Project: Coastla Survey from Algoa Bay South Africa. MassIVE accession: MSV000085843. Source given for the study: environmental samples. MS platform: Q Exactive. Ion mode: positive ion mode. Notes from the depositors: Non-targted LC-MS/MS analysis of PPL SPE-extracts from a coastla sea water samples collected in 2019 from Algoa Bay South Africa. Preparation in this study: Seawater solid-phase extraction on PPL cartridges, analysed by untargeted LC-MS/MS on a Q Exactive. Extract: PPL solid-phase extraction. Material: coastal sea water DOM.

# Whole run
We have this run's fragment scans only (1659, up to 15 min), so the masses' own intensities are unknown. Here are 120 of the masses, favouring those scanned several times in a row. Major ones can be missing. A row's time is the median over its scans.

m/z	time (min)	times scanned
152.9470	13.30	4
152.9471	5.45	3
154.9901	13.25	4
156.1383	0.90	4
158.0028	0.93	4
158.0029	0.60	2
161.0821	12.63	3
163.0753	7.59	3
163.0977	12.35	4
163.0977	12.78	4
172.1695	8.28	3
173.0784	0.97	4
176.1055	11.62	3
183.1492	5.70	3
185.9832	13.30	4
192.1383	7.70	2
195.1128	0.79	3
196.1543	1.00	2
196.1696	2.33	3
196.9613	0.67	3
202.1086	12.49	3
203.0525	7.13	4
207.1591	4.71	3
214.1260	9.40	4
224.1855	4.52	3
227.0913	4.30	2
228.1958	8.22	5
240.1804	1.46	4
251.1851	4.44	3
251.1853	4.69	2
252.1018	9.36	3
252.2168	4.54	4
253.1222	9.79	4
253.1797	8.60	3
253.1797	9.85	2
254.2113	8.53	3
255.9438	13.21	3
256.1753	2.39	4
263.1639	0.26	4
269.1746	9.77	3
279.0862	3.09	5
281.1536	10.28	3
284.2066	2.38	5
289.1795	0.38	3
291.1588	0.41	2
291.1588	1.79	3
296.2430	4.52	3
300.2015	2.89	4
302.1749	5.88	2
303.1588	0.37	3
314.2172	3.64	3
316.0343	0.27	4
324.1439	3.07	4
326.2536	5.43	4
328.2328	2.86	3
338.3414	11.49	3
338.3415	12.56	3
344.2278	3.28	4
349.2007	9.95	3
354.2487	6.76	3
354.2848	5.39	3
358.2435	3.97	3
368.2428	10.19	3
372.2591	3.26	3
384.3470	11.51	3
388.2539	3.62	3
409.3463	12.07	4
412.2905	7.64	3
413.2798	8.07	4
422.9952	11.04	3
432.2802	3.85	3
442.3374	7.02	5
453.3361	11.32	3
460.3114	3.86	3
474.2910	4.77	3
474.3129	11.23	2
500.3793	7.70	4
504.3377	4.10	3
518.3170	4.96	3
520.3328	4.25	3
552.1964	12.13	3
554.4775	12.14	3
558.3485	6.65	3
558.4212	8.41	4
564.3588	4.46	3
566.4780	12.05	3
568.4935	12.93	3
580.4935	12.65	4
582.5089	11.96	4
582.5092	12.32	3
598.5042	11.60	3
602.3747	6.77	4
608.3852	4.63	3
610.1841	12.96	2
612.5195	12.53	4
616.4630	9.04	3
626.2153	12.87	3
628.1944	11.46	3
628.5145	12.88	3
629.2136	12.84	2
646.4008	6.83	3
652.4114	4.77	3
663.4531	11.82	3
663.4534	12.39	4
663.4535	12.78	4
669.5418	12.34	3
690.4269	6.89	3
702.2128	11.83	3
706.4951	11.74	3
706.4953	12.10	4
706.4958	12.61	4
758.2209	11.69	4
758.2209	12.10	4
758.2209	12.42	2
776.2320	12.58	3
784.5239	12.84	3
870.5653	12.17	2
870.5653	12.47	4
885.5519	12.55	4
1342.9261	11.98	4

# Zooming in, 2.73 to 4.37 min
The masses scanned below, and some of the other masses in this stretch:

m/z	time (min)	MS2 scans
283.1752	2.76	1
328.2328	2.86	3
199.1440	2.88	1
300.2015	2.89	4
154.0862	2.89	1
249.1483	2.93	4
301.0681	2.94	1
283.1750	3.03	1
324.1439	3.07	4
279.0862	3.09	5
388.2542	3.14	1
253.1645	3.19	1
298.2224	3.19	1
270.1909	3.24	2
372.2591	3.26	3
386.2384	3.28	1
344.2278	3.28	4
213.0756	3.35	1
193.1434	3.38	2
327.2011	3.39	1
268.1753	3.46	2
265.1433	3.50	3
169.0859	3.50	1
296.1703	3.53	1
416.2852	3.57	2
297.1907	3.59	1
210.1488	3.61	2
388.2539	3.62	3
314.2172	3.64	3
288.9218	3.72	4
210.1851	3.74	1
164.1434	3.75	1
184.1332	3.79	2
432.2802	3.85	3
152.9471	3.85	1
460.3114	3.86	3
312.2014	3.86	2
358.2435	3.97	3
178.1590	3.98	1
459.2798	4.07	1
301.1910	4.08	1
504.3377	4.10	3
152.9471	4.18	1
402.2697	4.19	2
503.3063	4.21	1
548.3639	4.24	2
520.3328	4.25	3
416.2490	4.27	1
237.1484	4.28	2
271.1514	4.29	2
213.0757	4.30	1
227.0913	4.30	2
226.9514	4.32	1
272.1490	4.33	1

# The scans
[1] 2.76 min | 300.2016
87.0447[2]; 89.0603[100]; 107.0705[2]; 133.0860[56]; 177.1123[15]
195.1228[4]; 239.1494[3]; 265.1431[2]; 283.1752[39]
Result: Assigned ions: 133.0860 C6H13O3+, 89.0603 C4H9O2+. Best structure, with high confidence: Hexaethylene glycol, OCCOCCOCCOCCOCCOCCO (C12H26O7, [M+NH4]+). Estimated probability 0.95.
Structure candidates for C12H26O7 [M+NH4]+, most likely first: Hexaethylene glycol, OCCOCCOCCOCCOCCOCCO 0.95; not listed 0.05

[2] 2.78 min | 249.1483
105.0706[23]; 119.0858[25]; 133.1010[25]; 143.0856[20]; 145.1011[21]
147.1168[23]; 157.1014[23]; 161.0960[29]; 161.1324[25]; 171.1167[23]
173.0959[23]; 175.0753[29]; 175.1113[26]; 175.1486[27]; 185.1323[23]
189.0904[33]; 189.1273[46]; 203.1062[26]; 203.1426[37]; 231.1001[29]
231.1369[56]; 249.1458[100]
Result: Mass differences fit CH2O2 to 203.1426, C2H6O to 203.1062, C2H4O2 to 189.1273, C2H2O3 to 175.1486. Low-mass fragments fit 161.1324 C12H17+, 161.0960 C11H13O+, 147.1168 C11H15+, 133.1010 C10H13+, 119.0858 C9H11+.

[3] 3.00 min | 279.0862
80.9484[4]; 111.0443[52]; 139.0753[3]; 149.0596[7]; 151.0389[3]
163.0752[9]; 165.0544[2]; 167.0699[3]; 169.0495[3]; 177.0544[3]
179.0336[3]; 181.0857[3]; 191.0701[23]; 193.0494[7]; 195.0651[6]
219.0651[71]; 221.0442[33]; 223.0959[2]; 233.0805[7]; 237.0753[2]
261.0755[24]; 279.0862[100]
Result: Assigned product ions: 221.0442 C11H9O5+, 219.0651 C12H11O4+, 111.0443 C6H7O2+. Composition C14H15O6+; not identified further. Estimated probability 1.00.

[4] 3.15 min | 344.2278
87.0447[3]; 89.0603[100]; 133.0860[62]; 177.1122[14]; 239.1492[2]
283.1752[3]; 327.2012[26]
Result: Fragments: 327.2012 C14H31O8+, 177.1122 C8H17O4+, 133.0860 C6H13O3+, 89.0603 C4H9O2+. Best structure, with high confidence: heptaethylene glycol, OCCOCCOCCOCCOCCOCCOCCO (C14H30O8, [M+NH4]+). Estimated probability 0.96.
Structure candidates for C14H30O8 [M+NH4]+, most likely first: heptaethylene glycol, OCCOCCOCCOCCOCCOCCOCCO 0.96; not listed 0.04

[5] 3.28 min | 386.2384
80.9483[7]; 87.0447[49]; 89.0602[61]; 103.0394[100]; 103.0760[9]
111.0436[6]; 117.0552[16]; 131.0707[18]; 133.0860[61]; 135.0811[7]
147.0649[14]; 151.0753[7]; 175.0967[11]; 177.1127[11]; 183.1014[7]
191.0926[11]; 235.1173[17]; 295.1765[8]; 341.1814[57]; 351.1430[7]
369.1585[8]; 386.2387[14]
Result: Assigned ions: 341.1814 C14H29O9+, 133.0860 C6H13O3+, 103.0394 C4H7O3+, 89.0602 C4H9O2+. C16H36NO9+; most likely C16H32O9 as [M+NH4]+. No structure assigned. Estimated probability 0.94.
Structure candidates for C16H32O9 [M+NH4]+, most likely first: CCOC(=O)COCCOCCOCCOCCOCCOCCO 0.14; not listed 0.86

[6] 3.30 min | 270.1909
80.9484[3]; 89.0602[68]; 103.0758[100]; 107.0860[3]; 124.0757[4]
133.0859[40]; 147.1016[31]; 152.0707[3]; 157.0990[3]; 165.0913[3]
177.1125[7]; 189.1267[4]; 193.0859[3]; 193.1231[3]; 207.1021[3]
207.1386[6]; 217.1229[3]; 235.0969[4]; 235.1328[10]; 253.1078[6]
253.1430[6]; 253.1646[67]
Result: Fragment formulas: 253.1646 C11H25O6+, 103.0758 C5H11O2+, 89.0602 C4H9O2+. Best structure, with high confidence: 2,5,8,11,14-Pentaoxahexadecan-16-ol, COCCOCCOCCOCCOCCO (C11H24O6, [M+NH4]+). Estimated probability 0.93. Class: Organooxygen compounds.
Structure candidates for C11H24O6 [M+NH4]+, most likely first: 2,5,8,11,14-Pentaoxahexadecan-16-ol, COCCOCCOCCOCCOCCO 0.93; not listed 0.07

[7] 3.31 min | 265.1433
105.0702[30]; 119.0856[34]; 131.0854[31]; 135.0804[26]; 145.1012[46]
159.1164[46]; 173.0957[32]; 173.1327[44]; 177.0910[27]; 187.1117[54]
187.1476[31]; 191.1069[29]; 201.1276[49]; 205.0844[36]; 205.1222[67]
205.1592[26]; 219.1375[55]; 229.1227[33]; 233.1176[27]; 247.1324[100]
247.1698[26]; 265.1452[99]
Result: Mass differences fit H2O to 247.1324, CH2O2 to 219.1375, C2H4O2 to 205.1222, CH2O2 + H2O to 201.1276. Fragment formulas: 205.1222 C13H17O2+, 187.1117 C13H15O+. C15H21O4+; most likely C15H20O4 as [M+H]+. No structure assigned. Estimated probability 0.72.
Structure candidates, most likely first: CC(C(=O)O)=C1CCC2(C)CCC(=O)C(C)C2C1=O as [M+H]+ 0.22; artemisinin, CC1CCC2C(C)C(=O)OC3OC4(C)CCC1C32OO4 as [M+H-H2O]+ 0.10; not listed 0.68

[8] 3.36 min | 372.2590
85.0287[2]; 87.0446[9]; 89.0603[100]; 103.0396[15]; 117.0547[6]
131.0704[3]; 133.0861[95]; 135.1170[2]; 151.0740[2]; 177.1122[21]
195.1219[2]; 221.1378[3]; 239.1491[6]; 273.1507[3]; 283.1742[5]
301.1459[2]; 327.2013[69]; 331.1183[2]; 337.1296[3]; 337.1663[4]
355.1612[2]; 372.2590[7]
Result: Assigned product ions: 327.2013 C14H31O8+, 177.1122 C8H17O4+, 133.0861 C6H13O3+, 103.0396 C4H7O3+, 89.0603 C4H9O2+, 87.0446 C4H7O2+. C16H38NO8+; most likely C16H34O8 as [M+NH4]+. No structure assigned. Estimated probability 0.94. Class: Organooxygen compounds.
Structure candidates for C16H34O8 [M+NH4]+, most likely first: CCOCCOCCOCCOCCOCCOCCOCCO 0.20; not listed 0.80

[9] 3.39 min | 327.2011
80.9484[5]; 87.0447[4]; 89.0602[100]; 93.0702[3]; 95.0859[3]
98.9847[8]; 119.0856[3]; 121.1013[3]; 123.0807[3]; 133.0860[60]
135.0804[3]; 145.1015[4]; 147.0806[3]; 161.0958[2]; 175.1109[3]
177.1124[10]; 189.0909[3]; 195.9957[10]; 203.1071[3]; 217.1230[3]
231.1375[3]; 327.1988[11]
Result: Fragment formulas: 177.1124 C8H17O4+, 133.0860 C6H13O3+, 89.0602 C4H9O2+. Composition C14H31O8+; not identified further. Estimated probability 1.00. Class: Organooxygen compounds.

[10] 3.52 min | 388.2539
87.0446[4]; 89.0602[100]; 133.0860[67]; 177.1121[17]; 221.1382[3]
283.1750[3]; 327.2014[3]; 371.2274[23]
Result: Fragments: 133.0860 C6H13O3+, 89.0602 C4H9O2+. Best structure, with high confidence: Octaethylene glycol, OCCOCCOCCOCCOCCOCCOCCOCCO (C16H34O9, [M+NH4]+). Estimated probability 0.91.
Structure candidates for C16H34O9 [M+NH4]+, most likely first: Octaethylene glycol, OCCOCCOCCOCCOCCOCCOCCOCCO 0.91; not listed 0.09

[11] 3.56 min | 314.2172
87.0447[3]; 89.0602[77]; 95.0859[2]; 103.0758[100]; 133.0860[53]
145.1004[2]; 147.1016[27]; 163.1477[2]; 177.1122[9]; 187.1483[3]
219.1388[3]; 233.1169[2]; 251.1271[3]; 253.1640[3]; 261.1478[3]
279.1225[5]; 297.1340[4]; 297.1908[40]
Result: Fragment formulas: 133.0860 C6H13O3+, 103.0758 C5H11O2+, 89.0602 C4H9O2+. C13H32NO7+; most likely C13H28O7 as [M+NH4]+. No structure assigned. Estimated probability 0.97.
Structure candidates for C13H28O7 [M+NH4]+, most likely first: hexaethylene glycol monomethyl ether, COCCOCCOCCOCCOCCOCCO 0.46; not listed 0.54

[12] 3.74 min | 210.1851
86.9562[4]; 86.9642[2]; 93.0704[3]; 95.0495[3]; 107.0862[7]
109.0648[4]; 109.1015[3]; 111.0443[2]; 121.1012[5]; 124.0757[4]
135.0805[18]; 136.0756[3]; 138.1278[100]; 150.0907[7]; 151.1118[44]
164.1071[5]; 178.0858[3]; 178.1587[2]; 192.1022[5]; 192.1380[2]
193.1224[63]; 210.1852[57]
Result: Mass differences fit C3H9N to 151.1118. Assigned ions: 151.1118 C10H15O+, 138.1278 C9H16N+, 121.1012 C9H13+, 107.0862 C8H11+. C13H24NO+; most likely C13H23NO as [M+H]+. No structure assigned. Estimated probability 0.82.

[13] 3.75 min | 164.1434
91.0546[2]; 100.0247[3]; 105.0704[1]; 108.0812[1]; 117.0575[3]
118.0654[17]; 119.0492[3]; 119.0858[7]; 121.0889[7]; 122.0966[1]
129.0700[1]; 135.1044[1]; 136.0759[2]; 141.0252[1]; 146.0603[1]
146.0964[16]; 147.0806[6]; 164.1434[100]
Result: Mass differences fit C2H7N to 119.0858. Fragments: 119.0858 C9H11+, 91.0546 C7H7+. C11H18N+; most likely C11H17N as [M+H]+. No structure assigned.

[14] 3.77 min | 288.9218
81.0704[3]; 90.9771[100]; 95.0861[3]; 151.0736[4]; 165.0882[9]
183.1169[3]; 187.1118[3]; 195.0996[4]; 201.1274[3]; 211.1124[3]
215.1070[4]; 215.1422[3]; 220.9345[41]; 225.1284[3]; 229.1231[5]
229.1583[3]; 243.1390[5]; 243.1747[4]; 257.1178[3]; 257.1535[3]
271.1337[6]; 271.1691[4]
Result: Likely inorganic or metal-containing ion. This scan alone may not settle the call. Estimated probability 0.78.

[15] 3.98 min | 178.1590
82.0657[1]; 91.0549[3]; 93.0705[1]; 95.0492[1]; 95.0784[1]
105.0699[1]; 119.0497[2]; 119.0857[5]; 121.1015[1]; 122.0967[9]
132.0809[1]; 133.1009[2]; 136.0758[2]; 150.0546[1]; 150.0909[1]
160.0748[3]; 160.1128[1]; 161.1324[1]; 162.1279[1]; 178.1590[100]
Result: Mass differences fit NH3 to 161.1324, C2H7N to 133.1009, C4H8 to 122.0967, C3H9N to 119.0857. C12H20N+; most likely C12H19N as [M+H]+. No structure assigned. Estimated probability 0.73.

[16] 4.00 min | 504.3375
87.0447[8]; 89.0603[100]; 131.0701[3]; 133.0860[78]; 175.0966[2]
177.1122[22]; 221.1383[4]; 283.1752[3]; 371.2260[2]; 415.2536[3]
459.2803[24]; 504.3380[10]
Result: Fragment formulas: 459.2803 C20H43O11+, 177.1122 C8H17O4+, 133.0860 C6H13O3+, 89.0603 C4H9O2+. C22H50NO11+; most likely C22H46O11 as [M+NH4]+. No structure assigned. Estimated probability 0.94. Class: Organooxygen compounds.
Structure candidates for C22H46O11 [M+NH4]+, most likely first: CCOCCOCCOCCOCCOCCOCCOCCOCCOCCOCCO 0.62; OCCOCCOCCOCCOCCCCOCCOCCOCCOCCOCCO 0.03; not listed 0.35

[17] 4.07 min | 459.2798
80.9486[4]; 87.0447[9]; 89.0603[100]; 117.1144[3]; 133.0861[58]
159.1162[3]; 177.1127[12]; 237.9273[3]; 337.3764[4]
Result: Assigned product ions: 177.1127 C8H17O4+, 133.0861 C6H13O3+, 89.0603 C4H9O2+, 87.0447 C4H7O2+. Best structure, with high confidence: decaethylene glycol, OCCOCCOCCOCCOCCOCCOCCOCCOCCOCCO (C20H42O11, [M+H]+). Estimated probability 0.91. Class: Organooxygen compounds.
Structure candidates for C20H42O11 [M+H]+, most likely first: decaethylene glycol, OCCOCCOCCOCCOCCOCCOCCOCCOCCOCCO 0.91; not listed 0.09

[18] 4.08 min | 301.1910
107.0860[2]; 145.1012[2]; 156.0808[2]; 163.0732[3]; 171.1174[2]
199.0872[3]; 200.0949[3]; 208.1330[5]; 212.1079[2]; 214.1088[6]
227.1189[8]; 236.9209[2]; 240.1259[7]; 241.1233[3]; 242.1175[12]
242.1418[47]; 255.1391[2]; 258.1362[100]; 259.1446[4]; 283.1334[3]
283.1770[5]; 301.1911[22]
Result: Fragment formulas: 242.1175 C15H16NO2+, 227.1189 C14H15N2O+. C18H25N2O2+; most likely C18H24N2O2 as [M+H]+. No structure assigned. Estimated probability 0.89.

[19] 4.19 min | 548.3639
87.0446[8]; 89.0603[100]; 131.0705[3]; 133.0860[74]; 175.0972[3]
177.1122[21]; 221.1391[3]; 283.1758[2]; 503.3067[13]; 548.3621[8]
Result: Peaks explained: 503.3067 C22H47O12+, 177.1122 C8H17O4+, 133.0860 C6H13O3+, 89.0603 C4H9O2+, 87.0446 C4H7O2+. C24H54NO12+; most likely C24H50O12 as [M+NH4]+. No structure assigned. Estimated probability 0.95.
Structure candidates for C24H50O12 [M+NH4]+, most likely first: CCOCCOCCOCCOCCOCCOCCOCCOCCOCCOCCOCCO (in silico) 0.13; not listed 0.87

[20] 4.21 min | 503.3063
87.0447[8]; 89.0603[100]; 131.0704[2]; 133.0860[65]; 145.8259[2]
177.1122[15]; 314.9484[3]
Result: Assigned ions: 177.1122 C8H17O4+, 133.0860 C6H13O3+, 89.0603 C4H9O2+, 87.0447 C4H7O2+. C22H46O12, seen as [M+H]+. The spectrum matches undecaethylene glycol, OCCOCCOCCOCCOCCOCCOCCOCCOCCOCCOCCO (MSI level 2).

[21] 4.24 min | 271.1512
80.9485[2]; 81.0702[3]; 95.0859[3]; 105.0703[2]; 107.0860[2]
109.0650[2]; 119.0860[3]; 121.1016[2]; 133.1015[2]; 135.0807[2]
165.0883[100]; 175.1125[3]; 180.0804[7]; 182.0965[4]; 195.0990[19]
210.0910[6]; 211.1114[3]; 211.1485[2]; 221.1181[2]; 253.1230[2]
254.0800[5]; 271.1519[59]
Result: Composition C10H19N6O3+; not identified further. Another ion of the same compound would help confirm this. Estimated probability 0.90.

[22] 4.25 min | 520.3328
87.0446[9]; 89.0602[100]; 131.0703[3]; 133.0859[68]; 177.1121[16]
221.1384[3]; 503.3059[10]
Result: Appears at about the same time as scan 20, and together they fit one molecule, C22H46O12, as [M+H]+ there and [M+NH4]+ here. Fragments: 177.1121 C8H17O4+, 133.0859 C6H13O3+, 89.0602 C4H9O2+. undecaethylene glycol, C22H46O12, [M+NH4]+, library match (level 2). SMILES OCCOCCOCCOCCOCCOCCOCCOCCOCCOCCOCCO

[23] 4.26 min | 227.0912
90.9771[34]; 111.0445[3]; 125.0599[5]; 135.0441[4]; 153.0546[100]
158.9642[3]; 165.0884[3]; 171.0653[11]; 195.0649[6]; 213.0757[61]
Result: Fragment formulas: 213.0757 C10H13O5+, 195.0649 C10H11O4+, 171.0653 C8H11O4+, 153.0546 C8H9O3+. C11H15O5+; most likely C11H14O5 as [M+H]+. No structure assigned. Estimated probability 0.96.
Structure candidates for C11H14O5 [M+H]+, most likely first: COC(=O)C(C(C)=O)=C1C(=O)OCC1(C)C 0.06; dimethyl 2,3-dimethyl-5-oxocyclopentene-1,3-dicarboxylate, COC(=O)C1=C(C)C(C)(C(=O)OC)CC1=O 0.04; not listed 0.90

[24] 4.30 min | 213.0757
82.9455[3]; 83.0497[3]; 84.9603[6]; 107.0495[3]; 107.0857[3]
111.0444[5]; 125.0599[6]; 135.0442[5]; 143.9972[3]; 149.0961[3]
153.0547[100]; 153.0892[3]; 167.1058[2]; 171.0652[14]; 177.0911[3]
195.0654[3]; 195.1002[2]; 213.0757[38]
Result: Assigned ions: 171.0652 C8H11O4+, 153.0547 C8H9O3+, 135.0442 C8H7O2+, 125.0599 C7H9O2+. Composition C10H13O5+; not identified further. Estimated probability 1.00.

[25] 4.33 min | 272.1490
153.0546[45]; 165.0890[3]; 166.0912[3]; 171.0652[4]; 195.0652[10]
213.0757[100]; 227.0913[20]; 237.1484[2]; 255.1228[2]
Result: Fragments: 227.0913 C11H15O5+, 213.0757 C10H13O5+, 195.0652 C10H11O4+, 153.0546 C8H9O3+. Composition C13H22NO5+; not identified further. Estimated probability 0.99.

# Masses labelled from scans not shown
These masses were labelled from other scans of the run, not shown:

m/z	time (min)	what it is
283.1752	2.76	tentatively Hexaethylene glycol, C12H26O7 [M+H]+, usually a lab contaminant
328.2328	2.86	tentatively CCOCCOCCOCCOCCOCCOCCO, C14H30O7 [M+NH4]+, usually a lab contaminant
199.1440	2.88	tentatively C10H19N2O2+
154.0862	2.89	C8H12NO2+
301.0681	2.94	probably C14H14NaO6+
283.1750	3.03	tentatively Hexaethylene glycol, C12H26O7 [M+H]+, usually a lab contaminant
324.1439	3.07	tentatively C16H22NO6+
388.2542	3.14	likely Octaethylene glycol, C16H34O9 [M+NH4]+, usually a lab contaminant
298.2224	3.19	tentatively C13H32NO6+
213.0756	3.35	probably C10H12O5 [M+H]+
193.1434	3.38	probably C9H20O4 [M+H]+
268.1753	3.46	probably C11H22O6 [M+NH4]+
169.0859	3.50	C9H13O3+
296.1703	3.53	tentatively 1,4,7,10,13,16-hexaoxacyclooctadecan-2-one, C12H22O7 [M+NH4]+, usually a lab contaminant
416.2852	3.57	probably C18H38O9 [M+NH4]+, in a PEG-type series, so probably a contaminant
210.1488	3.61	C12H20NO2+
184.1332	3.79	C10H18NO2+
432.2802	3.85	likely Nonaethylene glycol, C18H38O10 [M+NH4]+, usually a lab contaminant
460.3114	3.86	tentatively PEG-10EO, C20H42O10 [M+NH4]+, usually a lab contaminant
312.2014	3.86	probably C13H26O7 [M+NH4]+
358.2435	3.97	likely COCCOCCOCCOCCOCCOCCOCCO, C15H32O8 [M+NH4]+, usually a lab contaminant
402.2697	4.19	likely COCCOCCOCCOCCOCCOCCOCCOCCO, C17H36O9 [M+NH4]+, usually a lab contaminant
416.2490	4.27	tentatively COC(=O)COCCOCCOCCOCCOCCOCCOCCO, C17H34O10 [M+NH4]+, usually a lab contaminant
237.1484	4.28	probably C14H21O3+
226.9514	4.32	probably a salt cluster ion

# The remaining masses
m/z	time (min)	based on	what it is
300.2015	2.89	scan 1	Hexaethylene glycol, C12H26O7 [M+NH4]+, usually a lab contaminant
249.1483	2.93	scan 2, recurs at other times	not assigned (perhaps background, or a peak's tail)
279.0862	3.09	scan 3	C14H15O6+
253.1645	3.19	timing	probably [M+H]+ of the molecule that gives 270.1909 (2,5,8,11,14-Pentaoxahexadecan-16-ol), usually a lab contaminant
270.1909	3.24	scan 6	2,5,8,11,14-Pentaoxahexadecan-16-ol, C11H24O6 [M+NH4]+, usually a lab contaminant
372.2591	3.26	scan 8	probably C16H34O8 [M+NH4]+, in a PEG-type series, so probably a contaminant
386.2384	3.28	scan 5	probably C16H32O9 [M+NH4]+
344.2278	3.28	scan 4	heptaethylene glycol, C14H30O8 [M+NH4]+, usually a lab contaminant
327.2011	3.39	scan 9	C14H31O8+
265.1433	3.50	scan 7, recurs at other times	probably C15H20O4 [M+H]+ (perhaps background, or a peak's tail)
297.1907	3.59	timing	probably [M+H]+ of the molecule that gives 314.2172 (C13H28O7), in a PEG-type series, so probably a contaminant
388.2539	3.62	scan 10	Octaethylene glycol, C16H34O9 [M+NH4]+, usually a lab contaminant
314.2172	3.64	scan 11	probably C13H28O7 [M+NH4]+, in a PEG-type series, so probably a contaminant
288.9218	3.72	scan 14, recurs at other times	probably an inorganic or metal-containing ion (perhaps background, or a peak's tail)
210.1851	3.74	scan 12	probably C13H23NO [M+H]+
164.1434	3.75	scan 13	probably C11H17N [M+H]+
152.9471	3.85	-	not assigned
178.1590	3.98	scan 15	probably C12H19N [M+H]+
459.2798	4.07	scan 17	decaethylene glycol, C20H42O11 [M+H]+, usually a lab contaminant
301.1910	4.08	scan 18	probably C18H24N2O2 [M+H]+
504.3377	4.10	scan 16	probably C22H46O11 [M+NH4]+, in a PEG-type series, so probably a contaminant
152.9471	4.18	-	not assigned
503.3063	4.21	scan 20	putatively undecaethylene glycol, C22H46O12 [M+H]+, usually a lab contaminant
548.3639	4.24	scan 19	probably C24H50O12 [M+NH4]+, in a PEG-type series, so probably a contaminant
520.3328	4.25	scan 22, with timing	probably [M+NH4]+ of the molecule that gives 503.3063 (putatively undecaethylene glycol), usually a lab contaminant
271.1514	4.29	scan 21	probably C10H19N6O3+
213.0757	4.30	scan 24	C10H13O5+
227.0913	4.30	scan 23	probably C11H14O5 [M+H]+
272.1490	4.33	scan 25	C13H22NO5+

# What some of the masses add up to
- At 3.24 min, 2 masses probably come from one molecule, 2,5,8,11,14-Pentaoxahexadecan-16-ol (C11H24O6), usually a lab contaminant: 270.1909 [M+NH4]+ and 253.1645 [M+H]+.
- At 3.64 min, 2 masses probably come from one molecule, C13H28O7, in a PEG-type series, so probably a contaminant: 314.2172 [M+NH4]+ and 297.1907 [M+H]+.
- At 4.21 min, 2 masses probably come from one molecule, putatively undecaethylene glycol (C22H46O12), usually a lab contaminant: 503.3063 [M+H]+ and 520.3328 [M+NH4]+.